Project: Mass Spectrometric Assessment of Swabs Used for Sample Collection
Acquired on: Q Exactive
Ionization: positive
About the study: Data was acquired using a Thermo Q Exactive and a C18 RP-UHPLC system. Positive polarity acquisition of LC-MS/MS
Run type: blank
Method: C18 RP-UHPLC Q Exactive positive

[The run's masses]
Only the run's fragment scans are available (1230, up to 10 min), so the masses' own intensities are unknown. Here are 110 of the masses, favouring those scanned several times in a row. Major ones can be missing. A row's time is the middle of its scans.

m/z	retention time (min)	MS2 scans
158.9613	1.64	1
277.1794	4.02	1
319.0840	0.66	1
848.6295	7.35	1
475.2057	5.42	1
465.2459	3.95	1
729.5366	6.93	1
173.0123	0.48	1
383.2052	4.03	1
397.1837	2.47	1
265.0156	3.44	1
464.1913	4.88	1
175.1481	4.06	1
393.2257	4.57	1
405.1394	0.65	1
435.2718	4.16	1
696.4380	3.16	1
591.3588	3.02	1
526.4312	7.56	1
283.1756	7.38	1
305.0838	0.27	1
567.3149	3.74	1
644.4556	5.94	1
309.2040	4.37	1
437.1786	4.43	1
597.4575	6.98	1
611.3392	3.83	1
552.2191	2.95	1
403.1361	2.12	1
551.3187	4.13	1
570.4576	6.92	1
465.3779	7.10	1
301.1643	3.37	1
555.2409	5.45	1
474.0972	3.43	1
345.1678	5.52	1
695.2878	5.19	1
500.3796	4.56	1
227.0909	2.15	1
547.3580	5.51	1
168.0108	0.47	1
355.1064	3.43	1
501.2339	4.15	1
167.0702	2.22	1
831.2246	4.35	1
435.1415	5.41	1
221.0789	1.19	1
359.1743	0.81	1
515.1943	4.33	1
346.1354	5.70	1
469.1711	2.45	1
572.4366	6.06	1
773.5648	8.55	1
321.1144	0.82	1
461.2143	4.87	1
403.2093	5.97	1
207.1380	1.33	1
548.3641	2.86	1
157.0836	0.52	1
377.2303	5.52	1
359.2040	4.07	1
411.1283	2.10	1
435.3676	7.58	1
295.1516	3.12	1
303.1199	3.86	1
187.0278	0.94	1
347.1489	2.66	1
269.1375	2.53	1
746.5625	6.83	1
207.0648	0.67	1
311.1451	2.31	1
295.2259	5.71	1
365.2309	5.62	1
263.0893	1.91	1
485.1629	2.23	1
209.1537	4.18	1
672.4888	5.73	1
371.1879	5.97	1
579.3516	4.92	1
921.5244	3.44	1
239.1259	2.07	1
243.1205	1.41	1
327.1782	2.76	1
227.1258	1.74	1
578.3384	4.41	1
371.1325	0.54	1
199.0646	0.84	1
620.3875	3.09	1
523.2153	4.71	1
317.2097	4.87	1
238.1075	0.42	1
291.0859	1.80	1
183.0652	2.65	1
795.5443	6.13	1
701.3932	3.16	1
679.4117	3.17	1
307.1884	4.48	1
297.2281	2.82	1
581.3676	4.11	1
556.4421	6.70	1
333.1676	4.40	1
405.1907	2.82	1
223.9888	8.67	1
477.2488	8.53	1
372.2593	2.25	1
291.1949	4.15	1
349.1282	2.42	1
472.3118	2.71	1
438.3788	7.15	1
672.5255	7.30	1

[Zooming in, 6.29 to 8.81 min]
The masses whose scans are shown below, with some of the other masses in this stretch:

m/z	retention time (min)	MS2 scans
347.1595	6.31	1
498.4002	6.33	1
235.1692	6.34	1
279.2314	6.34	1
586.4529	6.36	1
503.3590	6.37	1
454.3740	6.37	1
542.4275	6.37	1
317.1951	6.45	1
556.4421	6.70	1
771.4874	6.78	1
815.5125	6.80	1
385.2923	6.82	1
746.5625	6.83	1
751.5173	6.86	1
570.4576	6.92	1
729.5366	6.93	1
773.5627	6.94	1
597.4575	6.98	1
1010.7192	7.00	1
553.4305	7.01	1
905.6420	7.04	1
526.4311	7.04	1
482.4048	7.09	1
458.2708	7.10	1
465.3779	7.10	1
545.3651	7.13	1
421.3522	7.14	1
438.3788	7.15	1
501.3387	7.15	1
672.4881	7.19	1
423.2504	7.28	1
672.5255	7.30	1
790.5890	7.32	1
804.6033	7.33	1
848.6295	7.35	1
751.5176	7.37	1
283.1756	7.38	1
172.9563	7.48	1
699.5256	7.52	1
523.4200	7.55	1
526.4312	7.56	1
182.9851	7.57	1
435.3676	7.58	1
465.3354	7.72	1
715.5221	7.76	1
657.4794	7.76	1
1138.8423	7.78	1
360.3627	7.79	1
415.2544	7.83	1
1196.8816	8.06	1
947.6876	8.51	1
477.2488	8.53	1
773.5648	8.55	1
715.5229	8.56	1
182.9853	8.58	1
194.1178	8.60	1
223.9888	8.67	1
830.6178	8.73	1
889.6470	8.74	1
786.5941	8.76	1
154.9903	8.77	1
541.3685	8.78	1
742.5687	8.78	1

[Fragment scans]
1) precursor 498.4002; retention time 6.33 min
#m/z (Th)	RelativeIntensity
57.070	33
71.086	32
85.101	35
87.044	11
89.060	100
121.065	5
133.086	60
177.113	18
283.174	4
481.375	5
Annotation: Tentatively CCCCCCCCCCCOCCOCCOCCOCCOCCOCCOCCO or a related isomer (C25H52O8, [M+NH4]+). Confidence 0.52.
Assigned peaks:
  481.375: C25H53O8+ (loss of NH3)
  177.113: C8H17O4+
  133.086: C6H13O3+
  121.065: C8H9O+
  89.060: C4H9O2+
  87.044: C4H7O2+
  85.101: C6H13+
  71.086: C5H11+
  57.070: C4H9+

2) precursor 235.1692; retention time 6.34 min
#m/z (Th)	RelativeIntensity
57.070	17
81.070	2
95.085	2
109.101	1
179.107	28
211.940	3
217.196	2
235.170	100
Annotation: [M+H]+ of C15H22O2, probably 3,5-Ditert-butyl-4-hydroxybenzaldehyde, CC(C)(C)c1cc(C=O)cc(C(C)(C)C)c1O. Confidence 0.86.
Assigned peaks:
  235.170: precursor
  179.107: C11H15O2+ (*c1cc(C=O)cc(C(C)(C)C)c1O)
  109.101: C8H13+
  95.085: C7H11+
  81.070: C6H9+
  57.070: C4H9+ (*C(C)(C)C)
Possible structures for C15H22O2 [M+H]+ (probability):
  3,5-Ditert-butyl-4-hydroxybenzaldehyde, CC(C)(C)c1cc(C=O)cc(C(C)(C)C)c1O: 0.86
  3,5-Di-tert-butylsalicylaldehyde, CC(C)(C)c1cc(C=O)c(O)c(C(C)(C)C)c1: 0.06
  something else: 0.08

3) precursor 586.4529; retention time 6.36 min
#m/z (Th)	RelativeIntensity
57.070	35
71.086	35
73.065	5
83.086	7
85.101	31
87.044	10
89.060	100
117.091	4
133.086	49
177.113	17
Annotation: Tentatively CCCCCCCCCCCOCCOCCOCCOCCOCCOCCOCCOCCOCCO or a related isomer (C29H60O10, [M+NH4]+). Confidence 0.60.
Assigned peaks:
  177.113: C8H17O4+
  133.086: C6H13O3+
  117.091: C6H13O2+
  89.060: C4H9O2+
  87.044: C4H7O2+
  85.101: C6H13+
  83.086: C6H11+
  73.065: C4H9O+
  71.086: C5H11+
  57.070: C4H9+

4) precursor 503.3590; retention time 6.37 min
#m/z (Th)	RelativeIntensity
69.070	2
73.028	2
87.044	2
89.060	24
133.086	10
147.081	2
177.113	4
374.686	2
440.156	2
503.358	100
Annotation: By mass alone: 133.086 C6H13O3+, 89.060 C4H9O2+, 87.044 C4H7O2+, 73.028 C3H5O2+, 69.070 C5H9+. Ranked ion formulas (unconfirmed): C27H51O8+ 0.28.

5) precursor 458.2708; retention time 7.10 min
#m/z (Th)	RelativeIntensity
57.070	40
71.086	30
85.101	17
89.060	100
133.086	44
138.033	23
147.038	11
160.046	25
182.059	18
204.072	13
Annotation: By mass alone: 133.086 C6H13O3+, 89.060 C4H9O2+, 85.101 C6H13+, 71.086 C5H11+, 57.070 C4H9+.

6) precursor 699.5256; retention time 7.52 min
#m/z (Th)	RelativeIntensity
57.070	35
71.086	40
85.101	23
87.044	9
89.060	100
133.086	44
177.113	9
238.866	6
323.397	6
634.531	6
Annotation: Tentatively CCCCCCCCCCCCCCOCCOCCOCCOCCOCCOCCOCCOCCOCCOCCOCCO or a related isomer (C36H74O12, [M+H]+). Confidence 0.53.
Assigned peaks:
  177.113: C8H17O4+
  133.086: C6H13O3+
  89.060: C4H9O2+
  87.044: C4H7O2+
  85.101: C6H13+
  71.086: C5H11+
  57.070: C4H9+

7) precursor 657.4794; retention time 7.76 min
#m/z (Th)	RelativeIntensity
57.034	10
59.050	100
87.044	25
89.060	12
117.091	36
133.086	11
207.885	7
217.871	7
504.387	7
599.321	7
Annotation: [M+H]+ of C33H68O12; best candidate, uncertain: PPG (11), CC(O)COC(C)COC(C)COC(C)COC(C)COC(C)COC(C)COC(C)COC(C)COC(C)COC(C)CO. Confidence 0.65.
Assigned peaks:
  133.086: C6H13O3+
  117.091: C6H13O2+
  89.060: C4H9O2+
  87.044: C4H7O2+
  59.050: C3H7O+
  57.034: C3H5O+
Possible structures for C33H68O12 [M+H]+ (probability):
  PPG (11), CC(O)COC(C)COC(C)COC(C)COC(C)COC(C)COC(C)COC(C)COC(C)COC(C)COC(C)CO: 0.65
  something else: 0.35

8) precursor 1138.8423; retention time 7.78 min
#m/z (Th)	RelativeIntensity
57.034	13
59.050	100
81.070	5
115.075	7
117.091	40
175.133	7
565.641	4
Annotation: [M+NH4]+ of C57H116O20; best candidate, uncertain: CC(O)COC(C)COC(C)COC(C)COC(C)COC(C)COC(C)COC(C)COC(C)COC(C)COC(C)COC(C)COC(C)COC(C)COC(C)COC(C)COC(C)COC(C)COC(C)CO. Confidence 0.54.
Assigned peaks:
  175.133: C9H19O3+
  117.091: C6H13O2+
  115.075: C6H11O2+
  81.070: C6H9+
  59.050: C3H7O+
  57.034: C3H5O+
Possible structures for C57H116O20 [M+NH4]+ (probability):
  CC(O)COC(C)COC(C)COC(C)COC(C)COC(C)COC(C)COC(C)COC(C)COC(C)COC(C)COC(C)COC(C)COC(C)COC(C)COC(C)COC(C)COC(C)COC(C)CO: 0.54
  something else: 0.46

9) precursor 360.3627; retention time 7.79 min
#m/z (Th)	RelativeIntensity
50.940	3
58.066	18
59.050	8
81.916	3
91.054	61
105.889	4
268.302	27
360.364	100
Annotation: By mass alone: 91.054 C7H7+, 59.050 C3H7O+, 58.066 C3H8N+.

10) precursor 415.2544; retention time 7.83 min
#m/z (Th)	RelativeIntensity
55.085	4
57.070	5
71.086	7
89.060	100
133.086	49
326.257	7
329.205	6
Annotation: [M+H]+ of C18H38O10; best candidate, uncertain: Nonaethylene glycol, OCCOCCOCCOCCOCCOCCOCCOCCOCCO. Confidence 0.51.
Assigned peaks:
  133.086: C6H13O3+
  89.060: C4H9O2+
  71.086: C5H11+
  57.070: C4H9+
Possible structures for C18H38O10 [M+H]+ (probability):
  Nonaethylene glycol, OCCOCCOCCOCCOCCOCCOCCOCCOCCO: 0.51
  something else: 0.49

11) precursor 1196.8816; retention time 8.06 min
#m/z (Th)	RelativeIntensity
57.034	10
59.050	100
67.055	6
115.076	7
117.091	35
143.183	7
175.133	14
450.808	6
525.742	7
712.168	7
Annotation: [M+NH4]+ of C60H122O21; best candidate, uncertain: CC(O)COC(C)COC(C)COC(C)COC(C)COC(C)COC(C)COC(C)COC(C)COC(C)COC(C)COC(C)COC(C)COC(C)COC(C)COC(C)COC(C)COC(C)COC(C)COC(C)CO. Confidence 0.51. Likely class: Organooxygen compounds.
Assigned peaks:
  175.133: C9H19O3+
  117.091: C6H13O2+
  115.076: C6H11O2+
  67.055: C5H7+
  59.050: C3H7O+
  57.034: C3H5O+
Possible structures for C60H122O21 [M+NH4]+ (probability):
  CC(O)COC(C)COC(C)COC(C)COC(C)COC(C)COC(C)COC(C)COC(C)COC(C)COC(C)COC(C)COC(C)COC(C)COC(C)COC(C)COC(C)COC(C)COC(C)COC(C)CO: 0.51
  something else: 0.49

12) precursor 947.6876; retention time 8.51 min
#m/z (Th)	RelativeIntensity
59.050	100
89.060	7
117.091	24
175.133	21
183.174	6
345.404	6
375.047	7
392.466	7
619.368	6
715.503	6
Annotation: Ion formula probably C48H99O17+. Confidence 0.53.
Assigned peaks:
  183.174: C12H23O+
  175.133: C9H19O3+
  117.091: C6H13O2+
  89.060: C4H9O2+
  59.050: C3H7O+
Possible structures for C48H98O17 [M+H]+ (probability):
  CC(O)COC(C)COC(C)COC(C)COC(C)COC(C)COC(C)COC(C)COC(C)COC(C)COC(C)COC(C)COC(C)COC(C)COC(C)COC(C)CO: 0.36
  something else: 0.64

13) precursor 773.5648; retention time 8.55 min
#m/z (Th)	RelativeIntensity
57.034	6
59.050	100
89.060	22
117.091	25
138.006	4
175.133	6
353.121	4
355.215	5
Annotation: [M+H]+ of C39H80O14, probably CC(O)COC(C)COC(C)COC(C)COC(C)COC(C)COC(C)COC(C)COC(C)COC(C)COC(C)COC(C)COC(C)CO. Confidence 0.75.
Assigned peaks:
  175.133: C9H19O3+
  117.091: C6H13O2+
  89.060: C4H9O2+ (*COC(C)CO)
  59.050: C3H7O+
  57.034: C3H5O+
Possible structures for C39H80O14 [M+H]+ (probability):
  CC(O)COC(C)COC(C)COC(C)COC(C)COC(C)COC(C)COC(C)COC(C)COC(C)COC(C)COC(C)COC(C)CO: 0.75
  something else: 0.25

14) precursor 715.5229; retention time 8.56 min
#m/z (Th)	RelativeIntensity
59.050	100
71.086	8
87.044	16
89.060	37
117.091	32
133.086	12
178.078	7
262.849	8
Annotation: By mass alone: 133.086 C6H13O3+, 117.091 C6H13O2+, 89.060 C4H9O2+, 87.044 C4H7O2+, 71.086 C5H11+, 59.050 C3H7O+.

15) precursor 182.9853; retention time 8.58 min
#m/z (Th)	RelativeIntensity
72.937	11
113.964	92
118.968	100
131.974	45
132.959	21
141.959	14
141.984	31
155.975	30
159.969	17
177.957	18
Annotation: Reads as inorganic or metal-containing ion. Confidence 0.80.

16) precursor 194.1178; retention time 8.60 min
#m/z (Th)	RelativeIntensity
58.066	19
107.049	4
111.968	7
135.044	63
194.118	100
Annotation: [M]+ of C11H16NO2; best candidate, uncertain: (4-carboxyphenyl)methyl-trimethylazanium, C[N+](C)(C)Cc1ccc(C(=O)O)cc1. Confidence 0.58.
Assigned peaks:
  194.118: precursor
  135.044: C8H7O2+ (loss of C3H9N)
  107.049: C7H7O+ (loss of C4H9NO)
  58.066: C3H8N+
Possible structures for C11H16NO2 [M]+ (probability):
  (4-carboxyphenyl)methyl-trimethylazanium, C[N+](C)(C)Cc1ccc(C(=O)O)cc1: 0.58
  (3-carboxyphenyl)methyl-trimethylazanium, C[N+](C)(C)Cc1cccc(C(=O)O)c1: 0.06
  something else: 0.36

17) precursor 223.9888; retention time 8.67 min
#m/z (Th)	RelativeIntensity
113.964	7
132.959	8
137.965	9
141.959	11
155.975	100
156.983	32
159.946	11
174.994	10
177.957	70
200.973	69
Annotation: Reads as inorganic or metal-containing ion. Confidence 0.80.

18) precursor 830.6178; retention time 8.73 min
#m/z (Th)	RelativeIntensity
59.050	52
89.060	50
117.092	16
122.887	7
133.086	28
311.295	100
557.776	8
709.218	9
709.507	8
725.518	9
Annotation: Tentatively CCCCCCCCCCCCCCCCCC(=O)OCCOCCOCCOCCOCCOCCOCCOCCOCCOCCOCCOCCO or a related isomer (C42H84O14, [M+NH4]+). This scan alone may not settle the call. Confidence 0.67.
Assigned peaks:
  311.295: C20H39O2+
  133.086: C6H13O3+
  117.092: C6H13O2+
  89.060: C4H9O2+
  59.050: C3H7O+

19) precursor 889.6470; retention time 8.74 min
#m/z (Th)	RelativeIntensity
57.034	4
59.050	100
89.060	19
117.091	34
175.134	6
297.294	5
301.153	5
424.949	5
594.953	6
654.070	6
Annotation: [M+H]+ of C45H92O16; best candidate, uncertain: CC(O)COC(C)COC(C)COC(C)COC(C)COC(C)COC(C)COC(C)COC(C)COC(C)COC(C)COC(C)COC(C)COC(C)COC(C)CO. Confidence 0.64.
Assigned peaks:
  175.134: C9H19O3+
  117.091: C6H13O2+
  89.060: C4H9O2+
  59.050: C3H7O+
  57.034: C3H5O+
Possible structures for C45H92O16 [M+H]+ (probability):
  CC(O)COC(C)COC(C)COC(C)COC(C)COC(C)COC(C)COC(C)COC(C)COC(C)COC(C)COC(C)COC(C)COC(C)COC(C)CO: 0.64
  something else: 0.36

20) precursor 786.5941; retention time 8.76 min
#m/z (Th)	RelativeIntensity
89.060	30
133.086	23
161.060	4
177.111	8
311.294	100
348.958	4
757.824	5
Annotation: Tentatively CCCCCCCCCCCCCCCCCC(=O)OCCOCCOCCOCCOCCOCCOCCOCCOCCOCCOCCO or a related isomer (C40H80O13, [M+NH4]+). Confidence 0.66.
Assigned peaks:
  311.294: C20H39O2+
  161.060: C10H9O2+
  133.086: C6H13O3+
  89.060: C4H9O2+

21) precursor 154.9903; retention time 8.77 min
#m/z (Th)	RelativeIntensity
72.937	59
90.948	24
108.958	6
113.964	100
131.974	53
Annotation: Reads as inorganic or metal-containing ion. Confidence 0.80.

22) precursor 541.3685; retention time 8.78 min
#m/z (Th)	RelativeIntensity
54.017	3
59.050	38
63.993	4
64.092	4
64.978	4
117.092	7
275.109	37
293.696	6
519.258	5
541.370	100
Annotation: Tentatively CCCCCCCCCCCCCCCCCC(=O)OCCOCCOCCOCCOCC(=O)O or a related isomer (C28H54O8, [M+Na]+). This scan alone may not settle the call. Confidence 0.61.
Assigned peaks:
  541.370: precursor
  275.109: C10H20NaO7+
  117.092: C6H13O2+
  59.050: C3H7O+

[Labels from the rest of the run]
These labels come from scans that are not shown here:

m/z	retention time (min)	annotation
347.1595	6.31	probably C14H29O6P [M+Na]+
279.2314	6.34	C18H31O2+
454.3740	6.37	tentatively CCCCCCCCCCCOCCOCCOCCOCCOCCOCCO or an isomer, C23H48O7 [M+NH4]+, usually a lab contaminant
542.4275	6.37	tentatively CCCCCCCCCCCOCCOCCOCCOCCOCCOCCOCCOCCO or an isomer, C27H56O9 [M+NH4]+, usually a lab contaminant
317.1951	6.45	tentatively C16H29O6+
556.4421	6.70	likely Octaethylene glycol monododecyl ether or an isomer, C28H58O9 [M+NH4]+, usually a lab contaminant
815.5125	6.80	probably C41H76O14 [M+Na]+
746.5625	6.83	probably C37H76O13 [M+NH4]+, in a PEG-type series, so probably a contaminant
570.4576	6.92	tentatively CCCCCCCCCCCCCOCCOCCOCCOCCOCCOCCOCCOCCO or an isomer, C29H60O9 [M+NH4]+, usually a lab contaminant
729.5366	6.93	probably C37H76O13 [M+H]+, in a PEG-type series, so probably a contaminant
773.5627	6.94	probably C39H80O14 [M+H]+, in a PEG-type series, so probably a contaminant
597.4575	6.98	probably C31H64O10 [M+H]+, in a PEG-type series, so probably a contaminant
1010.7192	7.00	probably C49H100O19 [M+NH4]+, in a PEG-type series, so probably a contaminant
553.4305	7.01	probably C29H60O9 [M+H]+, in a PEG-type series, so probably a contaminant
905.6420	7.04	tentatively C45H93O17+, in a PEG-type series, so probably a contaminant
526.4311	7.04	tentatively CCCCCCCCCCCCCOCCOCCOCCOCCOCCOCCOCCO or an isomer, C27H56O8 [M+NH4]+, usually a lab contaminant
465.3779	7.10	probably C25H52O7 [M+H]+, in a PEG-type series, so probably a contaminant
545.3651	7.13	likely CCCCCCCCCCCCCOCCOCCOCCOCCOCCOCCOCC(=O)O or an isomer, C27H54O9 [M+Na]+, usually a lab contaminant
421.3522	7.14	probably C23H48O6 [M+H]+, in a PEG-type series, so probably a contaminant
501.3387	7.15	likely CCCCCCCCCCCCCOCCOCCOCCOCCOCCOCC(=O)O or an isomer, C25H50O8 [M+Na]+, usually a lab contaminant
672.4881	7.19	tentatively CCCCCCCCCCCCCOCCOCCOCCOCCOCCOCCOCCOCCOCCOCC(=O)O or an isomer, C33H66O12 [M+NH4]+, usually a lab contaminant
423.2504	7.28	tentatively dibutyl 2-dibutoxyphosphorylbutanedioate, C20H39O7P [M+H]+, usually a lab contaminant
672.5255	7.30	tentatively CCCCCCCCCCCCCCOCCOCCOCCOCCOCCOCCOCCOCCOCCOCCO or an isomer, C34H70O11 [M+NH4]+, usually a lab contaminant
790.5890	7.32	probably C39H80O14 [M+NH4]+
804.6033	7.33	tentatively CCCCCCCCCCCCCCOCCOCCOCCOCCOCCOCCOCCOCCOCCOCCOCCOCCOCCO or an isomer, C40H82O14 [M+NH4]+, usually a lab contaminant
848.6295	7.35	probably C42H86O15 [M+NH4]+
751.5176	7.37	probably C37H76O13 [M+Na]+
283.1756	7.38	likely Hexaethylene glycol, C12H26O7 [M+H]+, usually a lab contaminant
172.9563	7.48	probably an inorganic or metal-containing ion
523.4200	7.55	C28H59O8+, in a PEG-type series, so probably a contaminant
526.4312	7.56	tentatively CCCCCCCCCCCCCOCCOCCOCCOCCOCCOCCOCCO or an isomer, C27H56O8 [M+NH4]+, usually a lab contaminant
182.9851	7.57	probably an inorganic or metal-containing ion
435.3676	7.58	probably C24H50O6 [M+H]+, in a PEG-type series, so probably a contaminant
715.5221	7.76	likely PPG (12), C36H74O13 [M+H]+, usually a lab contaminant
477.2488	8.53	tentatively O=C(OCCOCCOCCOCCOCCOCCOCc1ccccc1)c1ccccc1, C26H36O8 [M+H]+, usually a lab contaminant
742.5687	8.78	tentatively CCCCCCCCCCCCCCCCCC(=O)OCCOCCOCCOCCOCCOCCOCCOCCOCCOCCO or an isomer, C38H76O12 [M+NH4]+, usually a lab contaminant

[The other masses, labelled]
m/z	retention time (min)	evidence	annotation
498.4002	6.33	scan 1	tentatively CCCCCCCCCCCOCCOCCOCCOCCOCCOCCOCCO or an isomer, C25H52O8 [M+NH4]+, usually a lab contaminant
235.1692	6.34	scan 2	likely 3,5-Ditert-butyl-4-hydroxybenzaldehyde, C15H22O2 [M+H]+, usually a lab contaminant
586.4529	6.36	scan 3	tentatively CCCCCCCCCCCOCCOCCOCCOCCOCCOCCOCCOCCOCCO or an isomer, C29H60O10 [M+NH4]+, usually a lab contaminant
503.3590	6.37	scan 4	unknown
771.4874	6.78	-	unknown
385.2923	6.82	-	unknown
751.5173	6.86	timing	probably [M+Na]+ of the molecule that gives 729.5366 (C37H76O13), in a PEG-type series, so probably a contaminant
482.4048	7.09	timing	probably [M+NH4]+ of the molecule that gives 465.3779 (C25H52O7), in a PEG-type series, so probably a contaminant
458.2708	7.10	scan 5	unknown
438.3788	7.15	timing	probably [M+NH4]+ of the molecule that gives 421.3522 (C23H48O6), in a PEG-type series, so probably a contaminant
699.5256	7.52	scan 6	tentatively CCCCCCCCCCCCCCOCCOCCOCCOCCOCCOCCOCCOCCOCCOCCOCCO or an isomer, C36H74O12 [M+H]+, usually a lab contaminant
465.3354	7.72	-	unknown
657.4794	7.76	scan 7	tentatively PPG (11), C33H68O12 [M+H]+, usually a lab contaminant
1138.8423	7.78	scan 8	tentatively CC(O)COC(C)COC(C)COC(C)COC(C)COC(C)COC(C)COC(C)COC(C)COC(C)COC(C)COC(C)COC(C)COC(C)COC(C)COC(C)COC(C)COC(C)COC(C)CO, C57H116O20 [M+NH4]+, usually a lab contaminant
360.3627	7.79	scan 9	unknown
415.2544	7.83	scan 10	tentatively Nonaethylene glycol, C18H38O10 [M+H]+, usually a lab contaminant
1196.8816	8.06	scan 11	tentatively CC(O)COC(C)COC(C)COC(C)COC(C)COC(C)COC(C)COC(C)COC(C)COC(C)COC(C)COC(C)COC(C)COC(C)COC(C)COC(C)COC(C)COC(C)COC(C)COC(C)CO, C60H122O21 [M+NH4]+, usually a lab contaminant
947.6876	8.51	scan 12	tentatively C48H99O17+
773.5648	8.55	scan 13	likely CC(O)COC(C)COC(C)COC(C)COC(C)COC(C)COC(C)COC(C)COC(C)COC(C)COC(C)COC(C)COC(C)CO, C39H80O14 [M+H]+, usually a lab contaminant
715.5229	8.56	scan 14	unknown
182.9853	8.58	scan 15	probably an inorganic or metal-containing ion
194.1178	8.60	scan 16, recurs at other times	tentatively (4-carboxyphenyl)methyl-trimethylazanium, C11H16NO2 [M]+, usually a lab contaminant (perhaps background, or a peak's tail)
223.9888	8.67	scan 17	probably an inorganic or metal-containing ion
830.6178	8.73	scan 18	tentatively CCCCCCCCCCCCCCCCCC(=O)OCCOCCOCCOCCOCCOCCOCCOCCOCCOCCOCCOCCO or an isomer, C42H84O14 [M+NH4]+, usually a lab contaminant
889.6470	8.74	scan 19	tentatively CC(O)COC(C)COC(C)COC(C)COC(C)COC(C)COC(C)COC(C)COC(C)COC(C)COC(C)COC(C)COC(C)COC(C)COC(C)CO, C45H92O16 [M+H]+, usually a lab contaminant
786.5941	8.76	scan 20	tentatively CCCCCCCCCCCCCCCCCC(=O)OCCOCCOCCOCCOCCOCCOCCOCCOCCOCCOCCO or an isomer, C40H80O13 [M+NH4]+, usually a lab contaminant
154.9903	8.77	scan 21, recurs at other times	probably an inorganic or metal-containing ion (perhaps background, or a peak's tail)
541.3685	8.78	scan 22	tentatively CCCCCCCCCCCCCCCCCC(=O)OCCOCCOCCOCCOCC(=O)O or an isomer, C28H54O8 [M+Na]+, usually a lab contaminant

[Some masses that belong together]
- At 6.93 min, 2 masses probably come from one molecule, C37H76O13, in a PEG-type series, so probably a contaminant: 729.5366 [M+H]+ and 751.5173 [M+Na]+.
- At 7.10 min, 2 masses probably come from one molecule, C25H52O7, in a PEG-type series, so probably a contaminant: 465.3779 [M+H]+ and 482.4048 [M+NH4]+.
- At 7.14 min, 2 masses probably come from one molecule, C23H48O6, in a PEG-type series, so probably a contaminant: 421.3522 [M+H]+ and 438.3788 [M+NH4]+.